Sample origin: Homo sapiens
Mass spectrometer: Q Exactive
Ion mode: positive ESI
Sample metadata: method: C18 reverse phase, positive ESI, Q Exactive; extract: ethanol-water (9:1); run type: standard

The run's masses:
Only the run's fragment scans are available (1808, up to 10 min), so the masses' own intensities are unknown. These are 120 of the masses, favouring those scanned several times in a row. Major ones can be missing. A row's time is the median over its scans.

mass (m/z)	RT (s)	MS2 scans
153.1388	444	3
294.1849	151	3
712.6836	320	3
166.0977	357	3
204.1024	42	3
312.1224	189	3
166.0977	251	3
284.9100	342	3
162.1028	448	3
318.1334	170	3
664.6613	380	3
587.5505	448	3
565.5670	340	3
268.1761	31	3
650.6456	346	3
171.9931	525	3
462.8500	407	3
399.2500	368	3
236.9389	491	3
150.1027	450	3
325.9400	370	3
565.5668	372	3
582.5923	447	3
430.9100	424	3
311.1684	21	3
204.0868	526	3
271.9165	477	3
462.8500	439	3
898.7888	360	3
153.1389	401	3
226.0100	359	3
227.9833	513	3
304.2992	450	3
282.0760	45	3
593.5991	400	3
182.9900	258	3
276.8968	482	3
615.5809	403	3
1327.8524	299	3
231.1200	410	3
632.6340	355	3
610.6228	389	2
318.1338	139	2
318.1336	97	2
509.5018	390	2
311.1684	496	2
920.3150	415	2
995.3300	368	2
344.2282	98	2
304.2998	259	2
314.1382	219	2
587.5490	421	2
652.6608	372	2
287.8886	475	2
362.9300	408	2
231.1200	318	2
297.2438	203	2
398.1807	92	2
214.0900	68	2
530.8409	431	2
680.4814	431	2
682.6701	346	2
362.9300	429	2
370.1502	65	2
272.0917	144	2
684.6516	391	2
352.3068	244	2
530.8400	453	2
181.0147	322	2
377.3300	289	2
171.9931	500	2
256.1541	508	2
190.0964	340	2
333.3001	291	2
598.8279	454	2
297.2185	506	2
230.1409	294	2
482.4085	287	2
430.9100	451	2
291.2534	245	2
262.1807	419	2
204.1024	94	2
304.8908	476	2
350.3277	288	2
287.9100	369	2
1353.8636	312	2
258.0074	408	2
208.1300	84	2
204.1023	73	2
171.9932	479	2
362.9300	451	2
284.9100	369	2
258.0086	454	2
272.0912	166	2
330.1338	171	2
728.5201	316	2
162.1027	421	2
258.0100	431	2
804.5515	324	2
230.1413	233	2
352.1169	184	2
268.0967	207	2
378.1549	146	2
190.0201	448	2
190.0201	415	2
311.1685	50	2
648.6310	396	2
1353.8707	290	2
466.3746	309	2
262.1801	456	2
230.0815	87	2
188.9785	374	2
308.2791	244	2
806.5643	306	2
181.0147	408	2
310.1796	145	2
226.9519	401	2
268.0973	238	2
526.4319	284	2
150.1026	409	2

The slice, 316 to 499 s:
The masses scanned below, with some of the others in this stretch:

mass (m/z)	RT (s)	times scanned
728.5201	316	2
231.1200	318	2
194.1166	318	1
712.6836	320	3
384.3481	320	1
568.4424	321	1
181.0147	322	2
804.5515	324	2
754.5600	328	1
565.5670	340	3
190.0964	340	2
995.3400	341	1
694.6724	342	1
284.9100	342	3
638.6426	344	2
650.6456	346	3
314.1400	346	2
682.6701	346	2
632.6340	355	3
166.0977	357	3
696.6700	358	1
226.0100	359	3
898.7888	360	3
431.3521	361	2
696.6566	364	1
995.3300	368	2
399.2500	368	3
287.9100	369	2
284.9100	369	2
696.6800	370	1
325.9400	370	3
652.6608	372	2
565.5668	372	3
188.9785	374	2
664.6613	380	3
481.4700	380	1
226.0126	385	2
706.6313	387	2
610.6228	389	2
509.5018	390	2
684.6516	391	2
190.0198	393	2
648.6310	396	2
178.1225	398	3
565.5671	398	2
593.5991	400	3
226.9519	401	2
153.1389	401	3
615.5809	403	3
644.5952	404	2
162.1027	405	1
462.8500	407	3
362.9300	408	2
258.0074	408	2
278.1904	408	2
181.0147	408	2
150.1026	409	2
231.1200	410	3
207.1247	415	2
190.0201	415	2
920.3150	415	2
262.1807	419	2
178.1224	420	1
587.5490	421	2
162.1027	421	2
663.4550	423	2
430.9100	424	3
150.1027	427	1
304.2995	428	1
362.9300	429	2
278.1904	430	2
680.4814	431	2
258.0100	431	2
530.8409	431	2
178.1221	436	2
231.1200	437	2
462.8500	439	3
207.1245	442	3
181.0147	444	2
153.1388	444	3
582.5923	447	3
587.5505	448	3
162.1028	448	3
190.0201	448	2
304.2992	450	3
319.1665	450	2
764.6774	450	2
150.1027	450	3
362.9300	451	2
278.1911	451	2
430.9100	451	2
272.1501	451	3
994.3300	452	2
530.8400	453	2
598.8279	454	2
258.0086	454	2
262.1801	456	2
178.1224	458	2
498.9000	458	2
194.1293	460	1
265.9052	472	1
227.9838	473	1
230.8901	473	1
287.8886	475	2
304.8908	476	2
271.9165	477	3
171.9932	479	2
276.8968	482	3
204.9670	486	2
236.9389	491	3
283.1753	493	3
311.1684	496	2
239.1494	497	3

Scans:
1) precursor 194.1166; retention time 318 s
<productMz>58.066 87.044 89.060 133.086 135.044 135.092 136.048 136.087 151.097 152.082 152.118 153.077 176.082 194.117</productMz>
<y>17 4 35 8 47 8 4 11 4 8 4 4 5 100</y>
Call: Composition C11H16NO2+; not identified further. Confidence 1.00.
Peak assignments:
- 194.117 = precursor
- 152.082 = C9H12O2+•
- 135.044 = C8H7O2+ (loss of C3H9N)
- 87.044 = C4H7O2+
- 58.066 = C3H8N+
Ranked candidates for C11H16NO2 [M]+:
- (4-carboxyphenyl)methyl-trimethylazanium, C[N+](C)(C)Cc1ccc(C(=O)O)cc1: 23%
- something else: 77%

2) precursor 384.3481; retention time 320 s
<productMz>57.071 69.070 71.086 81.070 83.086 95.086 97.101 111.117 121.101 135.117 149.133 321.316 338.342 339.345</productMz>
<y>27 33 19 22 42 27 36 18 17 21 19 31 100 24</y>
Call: Ion C23H46NO3+, likely [M+H]+ of C23H45NO3; structure open. Confidence 0.98.
Peak assignments:
- 338.342 = C22H44NO+ (loss of CH2O2)
- 321.316 = C22H41O+ (loss of CH5NO2)
- 149.133 = C11H17+
- 135.117 = C10H15+
- 121.101 = C9H13+
- 111.117 = C8H15+
- 97.101 = C7H13+
- 95.086 = C7H11+
- 83.086 = C6H11+
- 81.070 = C6H9+
- 71.086 = C5H11+
- 69.070 = C5H9+
- 57.071 = C4H9+

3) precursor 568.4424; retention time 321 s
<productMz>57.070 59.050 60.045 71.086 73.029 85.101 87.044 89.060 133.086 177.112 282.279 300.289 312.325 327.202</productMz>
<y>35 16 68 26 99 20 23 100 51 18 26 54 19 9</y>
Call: Composition C29H62NO9+; not identified further. Confidence 0.93.
Peak assignments:
- 327.202 = C14H31O8+
- 312.325 = C20H42NO+
- 300.289 = C18H38NO2+
- 282.279 = C18H36NO+
- 177.112 = C8H17O4+
- 133.086 = C6H13O3+
- 89.060 = C4H9O2+
- 87.044 = C4H7O2+
- 85.101 = C6H13+
- 73.029 = C3H5O2+
- 71.086 = C5H11+
- 60.045 = C2H6NO+
- 59.050 = C3H7O+
- 57.070 = C4H9+

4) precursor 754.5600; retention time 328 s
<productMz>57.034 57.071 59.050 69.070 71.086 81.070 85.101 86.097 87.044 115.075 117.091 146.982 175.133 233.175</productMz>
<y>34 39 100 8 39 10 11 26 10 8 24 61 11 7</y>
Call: Small ions: 87.044 C4H7O2+, 86.097 C5H12N+, 85.101 C6H13+, 81.070 C6H9+, 71.086 C5H11+, 69.070 C5H9+, 59.050 C3H7O+, 57.071 C4H9+, 57.034 C3H5O+. Often a marker: 86.097 (leucine or isoleucine immonium); isomers are possible.

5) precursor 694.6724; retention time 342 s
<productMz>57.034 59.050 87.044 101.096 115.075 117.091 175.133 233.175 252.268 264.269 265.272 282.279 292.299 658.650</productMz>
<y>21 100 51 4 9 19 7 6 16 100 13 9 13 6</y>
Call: Lipid Cer 44:1;O3 (C44H87NO4, [M+H]+); chains and positions are not fixed. Confidence 0.92.
Peak assignments:
- 658.650 = C44H84NO2+ (loss of 2 H2O)
- 292.299 = C20H38N+
- 282.279 = C18H36NO+
- 264.269 = C18H34N+
- 252.268 = C17H34N+
- 233.175 = C12H25O4+
- 175.133 = C9H19O3+
- 117.091 = C6H13O2+
- 115.075 = C6H11O2+
- 87.044 = C4H7O2+
- 59.050 = C3H7O+
- 57.034 = C3H5O+

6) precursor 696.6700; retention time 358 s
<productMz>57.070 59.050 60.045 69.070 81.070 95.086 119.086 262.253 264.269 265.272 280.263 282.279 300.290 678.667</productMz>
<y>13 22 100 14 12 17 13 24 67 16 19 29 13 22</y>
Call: Ranked ion formulas (unconfirmed): C47H86NO2+, score 0.21. Small ions: 119.086 C9H11+, 95.086 C7H11+, 81.070 C6H9+, 69.070 C5H9+, 60.045 C2H6NO+, 59.050 C3H7O+, 57.070 C4H9+.

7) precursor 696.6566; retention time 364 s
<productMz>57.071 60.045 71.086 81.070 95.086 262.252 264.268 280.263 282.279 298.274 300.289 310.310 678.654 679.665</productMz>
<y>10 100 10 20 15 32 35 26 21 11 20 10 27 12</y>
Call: Ion C43H86NO5+, likely [M+H]+ of C43H85NO5; structure open. Confidence 0.81.
Peak assignments:
- 310.310 = C20H40NO+
- 300.289 = C18H38NO2+
- 298.274 = C18H36NO2+
- 282.279 = C18H36NO+
- 280.263 = C18H34NO+
- 264.268 = C18H34N+
- 262.252 = C18H32N+
- 95.086 = C7H11+
- 81.070 = C6H9+
- 71.086 = C5H11+
- 60.045 = C2H6NO+
- 57.071 = C4H9+

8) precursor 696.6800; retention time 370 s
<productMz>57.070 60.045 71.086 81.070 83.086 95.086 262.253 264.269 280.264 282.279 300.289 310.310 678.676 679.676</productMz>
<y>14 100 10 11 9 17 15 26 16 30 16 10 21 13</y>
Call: Small ions: 95.086 C7H11+, 83.086 C6H11+, 81.070 C6H9+, 71.086 C5H11+, 60.045 C2H6NO+, 57.070 C4H9+.

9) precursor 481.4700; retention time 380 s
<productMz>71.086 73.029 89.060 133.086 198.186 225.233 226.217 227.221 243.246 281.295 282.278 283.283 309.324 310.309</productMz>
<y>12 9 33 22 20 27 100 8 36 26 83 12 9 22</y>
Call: Ion C30H61N2O2+, likely [M+H]+ of C30H60N2O2; structure open. Confidence 0.94.
Peak assignments:
- 282.278 = C18H36NO+
- 281.295 = C18H37N2+
- 226.217 = C14H28NO+
- 225.233 = C14H29N2+
- 198.186 = C12H24NO+
- 73.029 = C3H5O2+
- 71.086 = C5H11+
Ranked candidates for C30H60N2O2 [M+H]+:
- CCCCCCCCCCCCCCCC(=O)NCCNC(=O)CCCCCCCCCCC (in silico): 18%
- something else: 82%

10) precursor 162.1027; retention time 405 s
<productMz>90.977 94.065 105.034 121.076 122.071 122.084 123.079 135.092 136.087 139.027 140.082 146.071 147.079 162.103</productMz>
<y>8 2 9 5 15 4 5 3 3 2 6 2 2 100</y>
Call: Composition C9H12N3+; not identified further. Confidence 0.96.
Peak assignments:
- 162.103 = precursor
- 147.079 = C8H9N3+•
- 146.071 = C8H8N3+ (loss of CH4)
- 136.087 = C7H10N3+ (loss of C2H2)
- 135.092 = C8H11N2+ (loss of HCN)
- 123.079 = C6H9N3+•
- 122.084 = C7H10N2+•
- 122.071 = C6H8N3+ (loss of C3H4)
- 121.076 = C7H9N2+ (loss of C2H3N)
- 94.065 = C6H8N+ (loss of C3H4N2)

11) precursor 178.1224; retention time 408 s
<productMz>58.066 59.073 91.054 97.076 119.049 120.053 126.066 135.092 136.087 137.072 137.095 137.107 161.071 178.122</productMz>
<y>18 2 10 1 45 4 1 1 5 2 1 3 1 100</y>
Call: Composition C11H16NO+; not identified further. Confidence 1.00.
Peak assignments:
- 178.122 = precursor
- 119.049 = C8H7O+ (loss of C3H9N)
- 91.054 = C7H7+ (loss of C4H9NO)
- 58.066 = C3H8N+
Ranked candidates for C11H16NO [M]+:
- (2-formylphenyl)methyl-trimethylazanium, C[N+](C)(C)Cc1ccccc1C=O: 8%
- (3-formylphenyl)methyl-trimethylazanium, C[N+](C)(C)Cc1cccc(C=O)c1: 5%
- something else: 87%

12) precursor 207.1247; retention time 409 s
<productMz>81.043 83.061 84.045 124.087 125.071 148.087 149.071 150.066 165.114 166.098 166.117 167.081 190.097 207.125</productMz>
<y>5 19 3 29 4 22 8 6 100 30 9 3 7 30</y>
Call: Composition C10H15N4O+; not identified further. Confidence 1.00.
Peak assignments:
- 207.125 = precursor
- 190.097 = C10H12N3O+ (loss of NH3)
- 166.098 = C8H12N3O+ (loss of C2H3N)
- 165.114 = C8H13N4+ (loss of C2H2O)
- 150.066 = C7H8N3O+ (loss of C3H7N)
- 149.071 = C8H9N2O+ (loss of C2H6N2)
- 148.087 = C8H10N3+ (loss of C2H5NO)
- 125.071 = C6H9N2O+ (loss of C4H6N2)
- 124.087 = C6H10N3+ (loss of C4H5NO)
- 83.061 = C4H7N2+

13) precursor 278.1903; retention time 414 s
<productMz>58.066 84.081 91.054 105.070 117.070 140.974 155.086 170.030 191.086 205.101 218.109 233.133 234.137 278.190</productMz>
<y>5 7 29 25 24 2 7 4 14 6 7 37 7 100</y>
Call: Composition C20H24N+; not identified further. Confidence 1.00.
Peak assignments:
- 278.190 = precursor
- 233.133 = C18H17+ (loss of C2H7N)
- 218.109 = C17H14+•
- 205.101 = C16H13+ (loss of C4H11N)
- 191.086 = C15H11+ (loss of C5H13N)
- 155.086 = C12H11+
- 117.070 = C9H9+
- 105.070 = C8H9+
- 91.054 = C7H7+
- 84.081 = C5H10N+
- 58.066 = C3H8N+

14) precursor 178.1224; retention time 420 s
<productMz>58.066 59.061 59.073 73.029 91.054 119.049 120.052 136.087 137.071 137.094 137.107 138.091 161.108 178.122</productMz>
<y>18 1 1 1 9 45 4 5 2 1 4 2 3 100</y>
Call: Composition C11H16NO+; not identified further. Confidence 1.00.
Peak assignments:
- 178.122 = precursor
- 138.091 = C8H12NO+ (loss of C3H4)
- 119.049 = C8H7O+ (loss of C3H9N)
- 91.054 = C7H7+ (loss of C4H9NO)
- 58.066 = C3H8N+
Ranked candidates for C11H16NO [M]+:
- (2-formylphenyl)methyl-trimethylazanium, C[N+](C)(C)Cc1ccccc1C=O: 8%
- (3-formylphenyl)methyl-trimethylazanium, C[N+](C)(C)Cc1cccc(C=O)c1: 5%
- something else: 87%

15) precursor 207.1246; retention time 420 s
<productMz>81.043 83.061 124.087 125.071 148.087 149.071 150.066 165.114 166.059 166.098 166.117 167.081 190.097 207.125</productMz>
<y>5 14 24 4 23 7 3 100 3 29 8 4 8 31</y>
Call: Ion C10H15N4O+, likely [M+H]+ of C10H14N4O; structure open. Confidence 0.78.
Peak assignments:
- 207.125 = precursor
- 190.097 = C10H12N3O+ (loss of NH3)
- 166.098 = C8H12N3O+ (loss of C2H3N)
- 165.114 = C8H13N4+ (loss of C2H2O)
- 149.071 = C8H9N2O+ (loss of C2H6N2)
- 148.087 = C8H10N3+ (loss of C2H5NO)
- 124.087 = C6H10N3+ (loss of C4H5NO)
- 83.061 = C4H7N2+

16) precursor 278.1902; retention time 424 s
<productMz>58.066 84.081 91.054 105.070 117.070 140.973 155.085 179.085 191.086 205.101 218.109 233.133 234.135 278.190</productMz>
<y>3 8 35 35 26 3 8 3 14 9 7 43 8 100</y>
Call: Composition C20H24N+; not identified further. Confidence 1.00.
Peak assignments:
- 278.190 = precursor
- 233.133 = C18H17+ (loss of C2H7N)
- 218.109 = C17H14+•
- 205.101 = C16H13+ (loss of C4H11N)
- 191.086 = C15H11+ (loss of C5H13N)
- 179.085 = C14H11+ (loss of C6H13N)
- 155.085 = C12H11+
- 117.070 = C9H9+
- 105.070 = C8H9+
- 91.054 = C7H7+
- 84.081 = C5H10N+
- 58.066 = C3H8N+

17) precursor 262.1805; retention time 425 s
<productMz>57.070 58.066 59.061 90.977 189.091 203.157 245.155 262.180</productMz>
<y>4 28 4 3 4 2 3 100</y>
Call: Composition C16H24NO2+; not identified further. Confidence 1.00.
Peak assignments:
- 262.180 = precursor
- 245.155 = C16H21O2+ (loss of NH3)
- 189.091 = C12H13O2+ (loss of C4H11N)
- 58.066 = C3H8N+
- 57.070 = C4H9+

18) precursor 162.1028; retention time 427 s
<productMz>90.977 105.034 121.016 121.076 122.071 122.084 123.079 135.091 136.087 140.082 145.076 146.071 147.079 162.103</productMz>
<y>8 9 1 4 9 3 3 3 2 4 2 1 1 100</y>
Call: Composition C9H12N3+; not identified further. Confidence 0.96.
Peak assignments:
- 162.103 = precursor
- 146.071 = C8H8N3+ (loss of CH4)
- 145.076 = C9H9N2+ (loss of NH3)
- 136.087 = C7H10N3+ (loss of C2H2)
- 135.091 = C8H11N2+ (loss of HCN)
- 123.079 = C6H9N3+•
- 122.084 = C7H10N2+•
- 122.071 = C6H8N3+ (loss of C3H4)
- 121.076 = C7H9N2+ (loss of C2H3N)

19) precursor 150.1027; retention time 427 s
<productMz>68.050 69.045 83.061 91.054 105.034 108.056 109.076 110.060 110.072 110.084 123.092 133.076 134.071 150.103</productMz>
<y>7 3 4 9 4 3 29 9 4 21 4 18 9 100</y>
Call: Composition C8H12N3+; not identified further. Confidence 1.00.
Peak assignments:
- 150.103 = precursor
- 134.071 = C7H8N3+ (loss of CH4)
- 133.076 = C8H9N2+ (loss of NH3)
- 123.092 = C7H11N2+ (loss of HCN)
- 110.072 = C5H8N3+ (loss of C3H4)
- 109.076 = C6H9N2+ (loss of C2H3N)
- 108.056 = C5H6N3+ (loss of C3H6)
- 91.054 = C7H7+ (loss of CH5N3)
- 83.061 = C4H7N2+ (loss of C4H5N)
- 69.045 = C3H5N2+ (loss of C5H7N)
- 68.050 = C4H6N+ (loss of C4H6N2)

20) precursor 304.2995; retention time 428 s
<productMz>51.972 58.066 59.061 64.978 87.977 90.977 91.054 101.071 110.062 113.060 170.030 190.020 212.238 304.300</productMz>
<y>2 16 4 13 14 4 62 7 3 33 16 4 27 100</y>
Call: [M]+ of C21H38N: Benzododecinium, CCCCCCCCCCCC[N+](C)(C)Cc1ccccc1, or an isomer much like it. Confidence 0.95.
Peak assignments:
- 304.300 = precursor
- 212.238 = C14H30N+ (loss of C7H8)
- 91.054 = C7H7+
- 58.066 = C3H8N+

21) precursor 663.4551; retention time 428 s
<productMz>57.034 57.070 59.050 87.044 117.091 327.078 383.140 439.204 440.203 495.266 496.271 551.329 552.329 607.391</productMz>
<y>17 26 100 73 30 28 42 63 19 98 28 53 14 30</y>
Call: Level 4: C42H63O4P | [M+H]+.
Peak assignments:
- 607.391 = C38H56O4P+ (loss of C4H8)
- 551.329 = C34H48O4P+
- 495.266 = C30H40O4P+
- 439.204 = C26H32O4P+
- 383.140 = C22H24O4P+
- 327.078 = C18H16O4P+
- 59.050 = C3H7O+
- 57.070 = C4H9+
- 57.034 = C3H5O+

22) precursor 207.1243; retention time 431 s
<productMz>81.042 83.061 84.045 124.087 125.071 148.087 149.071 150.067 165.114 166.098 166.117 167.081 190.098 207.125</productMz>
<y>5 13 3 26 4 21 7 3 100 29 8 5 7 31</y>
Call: Ion C10H15N4O+, likely [M+H]+ of C10H14N4O; structure open. Confidence 0.78.
Peak assignments:
- 207.125 = precursor
- 190.098 = C10H12N3O+ (loss of NH3)
- 166.098 = C8H12N3O+ (loss of C2H3N)
- 165.114 = C8H13N4+ (loss of C2H2O)
- 149.071 = C8H9N2O+ (loss of C2H6N2)
- 148.087 = C8H10N3+ (loss of C2H5NO)
- 124.087 = C6H10N3+ (loss of C4H5NO)
- 83.061 = C4H7N2+

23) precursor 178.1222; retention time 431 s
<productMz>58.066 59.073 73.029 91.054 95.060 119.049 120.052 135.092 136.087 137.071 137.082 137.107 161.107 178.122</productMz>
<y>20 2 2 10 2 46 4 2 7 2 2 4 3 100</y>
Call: Composition C11H16NO+; not identified further. Confidence 1.00.
Peak assignments:
- 178.122 = precursor
- 119.049 = C8H7O+ (loss of C3H9N)
- 91.054 = C7H7+ (loss of C4H9NO)
- 58.066 = C3H8N+
Ranked candidates for C11H16NO [M]+:
- (2-formylphenyl)methyl-trimethylazanium, C[N+](C)(C)Cc1ccccc1C=O: 8%
- (3-formylphenyl)methyl-trimethylazanium, C[N+](C)(C)Cc1cccc(C=O)c1: 5%
- something else: 87%

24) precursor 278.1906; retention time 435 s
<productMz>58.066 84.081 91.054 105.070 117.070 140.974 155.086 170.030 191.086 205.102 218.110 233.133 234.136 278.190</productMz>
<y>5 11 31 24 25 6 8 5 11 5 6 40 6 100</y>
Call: Composition C20H24N+; not identified further. Confidence 1.00.
Peak assignments:
- 278.190 = precursor
- 233.133 = C18H17+ (loss of C2H7N)
- 218.110 = C17H14+•
- 205.102 = C16H13+ (loss of C4H11N)
- 191.086 = C15H11+ (loss of C5H13N)
- 155.086 = C12H11+
- 117.070 = C9H9+
- 105.070 = C8H9+
- 91.054 = C7H7+
- 84.081 = C5H10N+
- 58.066 = C3H8N+

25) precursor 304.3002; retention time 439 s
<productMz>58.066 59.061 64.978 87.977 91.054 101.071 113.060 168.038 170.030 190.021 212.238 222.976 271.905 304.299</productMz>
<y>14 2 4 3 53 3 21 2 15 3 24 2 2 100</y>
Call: [M]+ of C21H38N: Benzododecinium, CCCCCCCCCCCC[N+](C)(C)Cc1ccccc1, or an isomer much like it. Confidence 0.96.
Peak assignments:
- 304.299 = precursor
- 212.238 = C14H30N+ (loss of C7H8)
- 91.054 = C7H7+
- 58.066 = C3H8N+

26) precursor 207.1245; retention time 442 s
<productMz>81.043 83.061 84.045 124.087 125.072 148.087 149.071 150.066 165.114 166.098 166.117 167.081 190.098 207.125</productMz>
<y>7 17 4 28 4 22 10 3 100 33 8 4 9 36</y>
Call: Composition C10H15N4O+; not identified further. Confidence 1.00.
Peak assignments:
- 207.125 = precursor
- 190.098 = C10H12N3O+ (loss of NH3)
- 166.098 = C8H12N3O+ (loss of C2H3N)
- 165.114 = C8H13N4+ (loss of C2H2O)
- 149.071 = C8H9N2O+ (loss of C2H6N2)
- 148.087 = C8H10N3+ (loss of C2H5NO)
- 124.087 = C6H10N3+ (loss of C4H5NO)
- 84.045 = C4H6NO+
- 83.061 = C4H7N2+

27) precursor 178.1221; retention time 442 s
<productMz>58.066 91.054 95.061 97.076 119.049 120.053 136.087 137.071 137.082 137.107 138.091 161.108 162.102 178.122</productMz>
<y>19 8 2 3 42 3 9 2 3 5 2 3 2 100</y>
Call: Composition C11H16NO+; not identified further. Confidence 1.00.
Peak assignments:
- 178.122 = precursor
- 138.091 = C8H12NO+ (loss of C3H4)
- 119.049 = C8H7O+ (loss of C3H9N)
- 91.054 = C7H7+ (loss of C4H9NO)
- 58.066 = C3H8N+
Ranked candidates for C11H16NO [M]+:
- (2-formylphenyl)methyl-trimethylazanium, C[N+](C)(C)Cc1ccccc1C=O: 8%
- (3-formylphenyl)methyl-trimethylazanium, C[N+](C)(C)Cc1cccc(C=O)c1: 5%
- something else: 87%

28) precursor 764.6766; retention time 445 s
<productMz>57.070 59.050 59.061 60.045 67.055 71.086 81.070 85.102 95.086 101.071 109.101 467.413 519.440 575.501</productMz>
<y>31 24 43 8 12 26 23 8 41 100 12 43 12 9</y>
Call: Level 3: TG 44:2 | C47H86O6 | [M+NH4]+. Sum composition; the individual chains are not resolved.
Peak assignments:
- 575.501 = C37H67O4+
- 519.440 = C33H59O4+
- 467.413 = C29H55O4+
- 109.101 = C8H13+
- 95.086 = C7H11+
- 85.102 = C6H13+
- 81.070 = C6H9+
- 71.086 = C5H11+
- 67.055 = C5H7+
- 60.045 = C2H6NO+
- 59.050 = C3H7O+
- 57.070 = C4H9+

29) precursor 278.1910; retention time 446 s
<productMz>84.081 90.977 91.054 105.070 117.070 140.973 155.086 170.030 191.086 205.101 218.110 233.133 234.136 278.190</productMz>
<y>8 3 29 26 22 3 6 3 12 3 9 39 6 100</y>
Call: Composition C20H24N+; not identified further. Confidence 1.00.
Peak assignments:
- 278.190 = precursor
- 233.133 = C18H17+ (loss of C2H7N)
- 218.110 = C17H14+•
- 205.101 = C16H13+ (loss of C4H11N)
- 191.086 = C15H11+ (loss of C5H13N)
- 155.086 = C12H11+
- 117.070 = C9H9+
- 105.070 = C8H9+
- 91.054 = C7H7+
- 84.081 = C5H10N+

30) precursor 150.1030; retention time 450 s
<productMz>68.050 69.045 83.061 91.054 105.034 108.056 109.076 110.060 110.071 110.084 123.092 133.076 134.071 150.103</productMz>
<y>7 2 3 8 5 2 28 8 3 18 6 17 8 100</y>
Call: Composition C8H12N3+; not identified further. Confidence 1.00.
Peak assignments:
- 150.103 = precursor
- 134.071 = C7H8N3+ (loss of CH4)
- 133.076 = C8H9N2+ (loss of NH3)
- 123.092 = C7H11N2+ (loss of HCN)
- 110.071 = C5H8N3+ (loss of C3H4)
- 109.076 = C6H9N2+ (loss of C2H3N)
- 108.056 = C5H6N3+ (loss of C3H6)
- 91.054 = C7H7+ (loss of CH5N3)
- 83.061 = C4H7N2+ (loss of C4H5N)
- 69.045 = C3H5N2+ (loss of C5H7N)
- 68.050 = C4H6N+ (loss of C4H6N2)

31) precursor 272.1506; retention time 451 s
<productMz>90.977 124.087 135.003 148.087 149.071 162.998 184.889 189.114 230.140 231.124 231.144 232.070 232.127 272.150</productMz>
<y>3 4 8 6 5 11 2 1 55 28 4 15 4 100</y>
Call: Composition C14H18N5O+; not identified further. Another ion of the same compound would help confirm this. Confidence 0.93.
Peak assignments:
- 272.150 = precursor
- 231.124 = C12H15N4O+ (loss of C2H3N)
- 230.140 = C12H16N5+ (loss of C2H2O)
- 149.071 = C8H9N2O+
- 148.087 = C8H10N3+
- 124.087 = C6H10N3+

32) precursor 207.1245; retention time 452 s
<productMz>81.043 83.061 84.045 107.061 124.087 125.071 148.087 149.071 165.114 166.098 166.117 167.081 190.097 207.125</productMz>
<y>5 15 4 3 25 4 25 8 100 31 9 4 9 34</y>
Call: Composition C10H15N4O+; not identified further. Confidence 1.00.
Peak assignments:
- 207.125 = precursor
- 190.097 = C10H12N3O+ (loss of NH3)
- 166.098 = C8H12N3O+ (loss of C2H3N)
- 165.114 = C8H13N4+ (loss of C2H2O)
- 149.071 = C8H9N2O+ (loss of C2H6N2)
- 148.087 = C8H10N3+ (loss of C2H5NO)
- 125.071 = C6H9N2O+ (loss of C4H6N2)
- 124.087 = C6H10N3+ (loss of C4H5NO)
- 84.045 = C4H6NO+
- 83.061 = C4H7N2+

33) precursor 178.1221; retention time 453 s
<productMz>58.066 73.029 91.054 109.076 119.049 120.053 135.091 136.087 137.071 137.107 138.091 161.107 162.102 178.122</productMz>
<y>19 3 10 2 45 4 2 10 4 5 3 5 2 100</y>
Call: Composition C11H16NO+; not identified further. Confidence 1.00.
Peak assignments:
- 178.122 = precursor
- 138.091 = C8H12NO+ (loss of C3H4)
- 119.049 = C8H7O+ (loss of C3H9N)
- 91.054 = C7H7+ (loss of C4H9NO)
- 58.066 = C3H8N+
Ranked candidates for C11H16NO [M]+:
- (2-formylphenyl)methyl-trimethylazanium, C[N+](C)(C)Cc1ccccc1C=O: 8%
- (3-formylphenyl)methyl-trimethylazanium, C[N+](C)(C)Cc1cccc(C=O)c1: 5%
- something else: 87%

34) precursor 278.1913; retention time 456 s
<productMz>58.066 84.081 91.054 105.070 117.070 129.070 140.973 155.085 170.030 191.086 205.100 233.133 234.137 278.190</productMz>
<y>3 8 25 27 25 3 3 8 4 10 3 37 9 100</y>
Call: Composition C20H24N+; not identified further. Confidence 1.00.
Peak assignments:
- 278.190 = precursor
- 233.133 = C18H17+ (loss of C2H7N)
- 205.100 = C16H13+ (loss of C4H11N)
- 191.086 = C15H11+ (loss of C5H13N)
- 155.085 = C12H11+
- 129.070 = C10H9+
- 117.070 = C9H9+
- 105.070 = C8H9+
- 91.054 = C7H7+
- 84.081 = C5H10N+
- 58.066 = C3H8N+

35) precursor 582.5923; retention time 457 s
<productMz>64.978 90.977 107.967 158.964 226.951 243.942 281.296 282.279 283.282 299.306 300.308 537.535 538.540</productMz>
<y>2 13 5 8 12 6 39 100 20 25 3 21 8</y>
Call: Composition C36H76N3O2+; not identified further. Another ion of the same compound would help confirm this. Confidence 0.93.
Peak assignments:
- 537.535 = C34H69N2O2+ (loss of C2H7N)
- 299.306 = C18H39N2O+
- 282.279 = C18H36NO+
- 281.296 = C18H37N2+

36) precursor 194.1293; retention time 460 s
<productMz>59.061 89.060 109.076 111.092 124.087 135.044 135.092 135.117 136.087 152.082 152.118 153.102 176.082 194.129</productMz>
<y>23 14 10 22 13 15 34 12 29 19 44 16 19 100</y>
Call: Composition C10H16N3O+; not identified further. Confidence 0.91.
Peak assignments:
- 194.129 = precursor
- 153.102 = C8H13N2O+ (loss of C2H3N)
- 152.118 = C8H14N3+ (loss of C2H2O)
- 152.082 = C7H10N3O+ (loss of C3H6)
- 136.087 = C7H10N3+ (loss of C3H6O)
- 135.092 = C8H11N2+ (loss of C2H5NO)
- 124.087 = C6H10N3+ (loss of C4H6O)
- 111.092 = C6H11N2+ (loss of C4H5NO)
- 109.076 = C6H9N2+ (loss of C4H7NO)
- 59.061 = C2H7N2+

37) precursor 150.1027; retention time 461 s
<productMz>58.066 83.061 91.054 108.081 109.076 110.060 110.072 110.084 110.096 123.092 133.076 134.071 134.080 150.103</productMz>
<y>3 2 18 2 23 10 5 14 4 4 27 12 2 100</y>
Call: Composition C8H12N3+; not identified further. Confidence 1.00.
Peak assignments:
- 150.103 = precursor
- 134.071 = C7H8N3+ (loss of CH4)
- 133.076 = C8H9N2+ (loss of NH3)
- 123.092 = C7H11N2+ (loss of HCN)
- 110.096 = C7H12N+ (loss of CN2)
- 110.072 = C5H8N3+ (loss of C3H4)
- 109.076 = C6H9N2+ (loss of C2H3N)
- 108.081 = C7H10N+ (loss of CH2N2)
- 91.054 = C7H7+ (loss of CH5N3)
- 83.061 = C4H7N2+ (loss of C4H5N)
- 58.066 = C3H8N+ (loss of C5H4N2)

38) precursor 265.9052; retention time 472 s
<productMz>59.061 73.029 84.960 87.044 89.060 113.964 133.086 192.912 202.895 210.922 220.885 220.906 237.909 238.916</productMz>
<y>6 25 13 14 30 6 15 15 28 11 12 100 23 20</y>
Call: Likely inorganic or metal-containing ion. This scan alone may not settle the call. Confidence 0.68.

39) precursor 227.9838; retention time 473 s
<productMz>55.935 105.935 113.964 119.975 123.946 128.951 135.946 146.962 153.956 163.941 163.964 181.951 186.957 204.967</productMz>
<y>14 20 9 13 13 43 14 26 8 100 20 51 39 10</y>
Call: Likely inorganic or metal-containing ion. Confidence 0.80.

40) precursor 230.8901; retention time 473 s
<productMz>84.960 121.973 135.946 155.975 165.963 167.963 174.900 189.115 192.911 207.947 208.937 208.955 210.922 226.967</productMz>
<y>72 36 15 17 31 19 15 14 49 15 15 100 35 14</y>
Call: Likely inorganic or metal-containing ion. Confidence 0.80.

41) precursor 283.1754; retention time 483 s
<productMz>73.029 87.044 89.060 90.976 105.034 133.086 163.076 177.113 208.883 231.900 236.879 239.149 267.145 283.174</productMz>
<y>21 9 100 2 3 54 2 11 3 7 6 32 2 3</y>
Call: C12H26O7, [M+H]+: Hexaethylene glycol or an isomer (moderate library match). OCCOCCOCCOCCOCCOCCO.
Peak assignments:
- 283.174 = precursor
- 239.149 = C10H23O6+ (loss of C2H4O)
- 177.113 = C8H17O4+
- 133.086 = C6H13O3+
- 89.060 = C4H9O2+
- 87.044 = C4H7O2+

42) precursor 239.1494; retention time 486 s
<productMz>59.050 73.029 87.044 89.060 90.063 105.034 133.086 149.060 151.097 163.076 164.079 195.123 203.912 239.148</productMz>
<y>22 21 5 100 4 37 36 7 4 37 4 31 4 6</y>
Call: Composition C10H23O6+; not identified further. Confidence 1.00. Class: Organooxygen compounds. Possibly formed in the source.
Peak assignments:
- 239.148 = precursor
- 195.123 = C8H19O5+ (loss of C2H4O)
- 133.086 = C6H13O3+
- 105.034 = C7H5O+
- 89.060 = C4H9O2+
- 87.044 = C4H7O2+
- 73.029 = C3H5O2+
- 59.050 = C3H7O+

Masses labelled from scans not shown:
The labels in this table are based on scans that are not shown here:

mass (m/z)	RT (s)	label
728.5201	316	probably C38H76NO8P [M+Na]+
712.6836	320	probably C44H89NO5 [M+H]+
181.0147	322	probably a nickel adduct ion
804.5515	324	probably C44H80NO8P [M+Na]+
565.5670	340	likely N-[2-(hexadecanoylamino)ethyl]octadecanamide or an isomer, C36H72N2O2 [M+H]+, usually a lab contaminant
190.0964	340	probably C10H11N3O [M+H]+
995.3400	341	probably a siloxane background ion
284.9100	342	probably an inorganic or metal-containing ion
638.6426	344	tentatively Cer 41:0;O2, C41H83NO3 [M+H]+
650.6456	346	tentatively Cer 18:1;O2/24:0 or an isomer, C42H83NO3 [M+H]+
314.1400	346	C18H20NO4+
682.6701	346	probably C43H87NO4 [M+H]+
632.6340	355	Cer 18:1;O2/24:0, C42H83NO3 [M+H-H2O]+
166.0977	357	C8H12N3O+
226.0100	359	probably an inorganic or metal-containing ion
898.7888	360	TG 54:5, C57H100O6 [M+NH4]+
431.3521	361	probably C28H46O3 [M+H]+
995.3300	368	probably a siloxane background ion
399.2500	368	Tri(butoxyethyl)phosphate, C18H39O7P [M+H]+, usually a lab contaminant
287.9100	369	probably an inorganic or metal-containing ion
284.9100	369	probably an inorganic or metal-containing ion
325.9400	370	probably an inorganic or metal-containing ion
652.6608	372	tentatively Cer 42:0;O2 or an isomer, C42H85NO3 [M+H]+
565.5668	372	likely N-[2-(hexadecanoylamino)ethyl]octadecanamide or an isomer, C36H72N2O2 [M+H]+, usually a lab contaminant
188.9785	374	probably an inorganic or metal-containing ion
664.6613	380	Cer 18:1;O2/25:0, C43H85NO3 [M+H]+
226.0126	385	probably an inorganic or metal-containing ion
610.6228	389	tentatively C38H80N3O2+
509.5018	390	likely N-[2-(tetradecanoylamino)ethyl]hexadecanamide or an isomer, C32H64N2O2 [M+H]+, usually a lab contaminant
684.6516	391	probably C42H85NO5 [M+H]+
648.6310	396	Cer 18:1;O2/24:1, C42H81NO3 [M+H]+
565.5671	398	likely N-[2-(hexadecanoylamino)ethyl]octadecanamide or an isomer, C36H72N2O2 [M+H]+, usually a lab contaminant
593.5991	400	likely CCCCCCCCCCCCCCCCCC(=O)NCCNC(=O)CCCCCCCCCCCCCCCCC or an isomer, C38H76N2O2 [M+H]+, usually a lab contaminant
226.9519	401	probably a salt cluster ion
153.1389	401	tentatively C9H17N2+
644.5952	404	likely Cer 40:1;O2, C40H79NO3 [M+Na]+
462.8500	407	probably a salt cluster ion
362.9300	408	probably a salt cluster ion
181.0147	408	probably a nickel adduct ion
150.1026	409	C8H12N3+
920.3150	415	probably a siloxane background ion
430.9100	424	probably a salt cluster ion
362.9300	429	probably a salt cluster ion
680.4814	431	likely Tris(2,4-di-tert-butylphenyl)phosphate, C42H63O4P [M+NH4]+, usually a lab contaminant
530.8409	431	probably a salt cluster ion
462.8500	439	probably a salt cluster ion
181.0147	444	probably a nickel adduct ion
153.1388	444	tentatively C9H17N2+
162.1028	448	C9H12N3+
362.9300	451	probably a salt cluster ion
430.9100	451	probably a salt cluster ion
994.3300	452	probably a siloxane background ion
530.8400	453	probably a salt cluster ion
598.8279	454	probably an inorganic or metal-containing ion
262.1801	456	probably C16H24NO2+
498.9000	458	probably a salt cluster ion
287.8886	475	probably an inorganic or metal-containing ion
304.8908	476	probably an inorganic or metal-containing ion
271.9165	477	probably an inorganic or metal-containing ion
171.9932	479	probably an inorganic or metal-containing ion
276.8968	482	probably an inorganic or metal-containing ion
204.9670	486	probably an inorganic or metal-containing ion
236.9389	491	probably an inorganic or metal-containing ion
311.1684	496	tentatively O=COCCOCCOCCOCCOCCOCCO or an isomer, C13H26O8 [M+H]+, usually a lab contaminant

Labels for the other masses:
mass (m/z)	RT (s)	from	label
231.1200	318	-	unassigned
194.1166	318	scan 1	C11H16NO2+
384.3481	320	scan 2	probably C23H45NO3 [M+H]+
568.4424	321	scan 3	C29H62NO9+, in a PEG-type series, so probably a contaminant
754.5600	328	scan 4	unassigned
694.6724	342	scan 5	Cer 44:1;O3, C44H87NO4 [M+H]+
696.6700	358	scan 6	unassigned
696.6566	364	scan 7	probably C43H85NO5 [M+H]+
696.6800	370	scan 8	unassigned
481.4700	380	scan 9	probably C30H60N2O2 [M+H]+
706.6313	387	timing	probably [M+Na]+ of the molecule that gives 684.6516 (C42H85NO5)
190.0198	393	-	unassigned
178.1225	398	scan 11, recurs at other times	C11H16NO+ (perhaps background, or a peak's tail)
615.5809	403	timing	probably [M+Na]+ of the molecule that gives 593.5991 (C38H76N2O2), usually a lab contaminant
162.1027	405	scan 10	C9H12N3+
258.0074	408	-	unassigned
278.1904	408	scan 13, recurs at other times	C20H24N+ (perhaps background, or a peak's tail)
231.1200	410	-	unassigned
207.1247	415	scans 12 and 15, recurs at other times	probably C10H14N4O [M+H]+ (perhaps background, or a peak's tail)
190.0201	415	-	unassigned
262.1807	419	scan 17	C16H24NO2+
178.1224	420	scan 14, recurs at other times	C11H16NO+ (perhaps background, or a peak's tail)
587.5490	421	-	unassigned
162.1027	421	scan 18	C9H12N3+
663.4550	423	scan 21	probably C42H63O4P [M+H]+
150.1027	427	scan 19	C8H12N3+
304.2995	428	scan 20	Benzododecinium or an isomer, C21H38N [M]+, usually a lab contaminant
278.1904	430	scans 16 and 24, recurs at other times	C20H24N+ (perhaps background, or a peak's tail)
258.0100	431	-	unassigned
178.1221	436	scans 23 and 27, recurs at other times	C11H16NO+ (perhaps background, or a peak's tail)
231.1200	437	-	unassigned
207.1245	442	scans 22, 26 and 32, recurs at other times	probably C10H14N4O [M+H]+ (perhaps background, or a peak's tail)
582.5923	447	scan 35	probably C36H76N3O2+
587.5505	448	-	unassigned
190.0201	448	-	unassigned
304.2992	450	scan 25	Benzododecinium or an isomer, C21H38N [M]+, usually a lab contaminant
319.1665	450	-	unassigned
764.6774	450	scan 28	TG 44:2, C47H86O6 [M+NH4]+
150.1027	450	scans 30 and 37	C8H12N3+
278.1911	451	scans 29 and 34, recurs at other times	C20H24N+ (perhaps background, or a peak's tail)
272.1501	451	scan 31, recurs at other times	probably C14H18N5O+ (perhaps background, or a peak's tail)
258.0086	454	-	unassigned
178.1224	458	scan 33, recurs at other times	C11H16NO+ (perhaps background, or a peak's tail)
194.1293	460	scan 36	C10H16N3O+
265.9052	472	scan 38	probably an inorganic or metal-containing ion
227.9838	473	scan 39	probably an inorganic or metal-containing ion
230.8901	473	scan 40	probably an inorganic or metal-containing ion
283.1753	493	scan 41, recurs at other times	tentatively Hexaethylene glycol or an isomer, C12H26O7 [M+H]+, usually a lab contaminant (perhaps background, or a peak's tail)
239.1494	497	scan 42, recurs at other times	C10H23O6+ (perhaps background, or a peak's tail)

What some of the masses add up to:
- At 391 s, 2 masses probably come from one molecule, C42H85NO5: 684.6516 [M+H]+ and 706.6313 [M+Na]+.
- At 400 s, 2 masses probably come from one molecule, likely CCCCCCCCCCCCCCCCCC(=O)NCCNC(=O)CCCCCCCCCCCCCCCCC or an isomer (C38H76N2O2), usually a lab contaminant: 593.5991 [M+H]+ and 615.5809 [M+Na]+.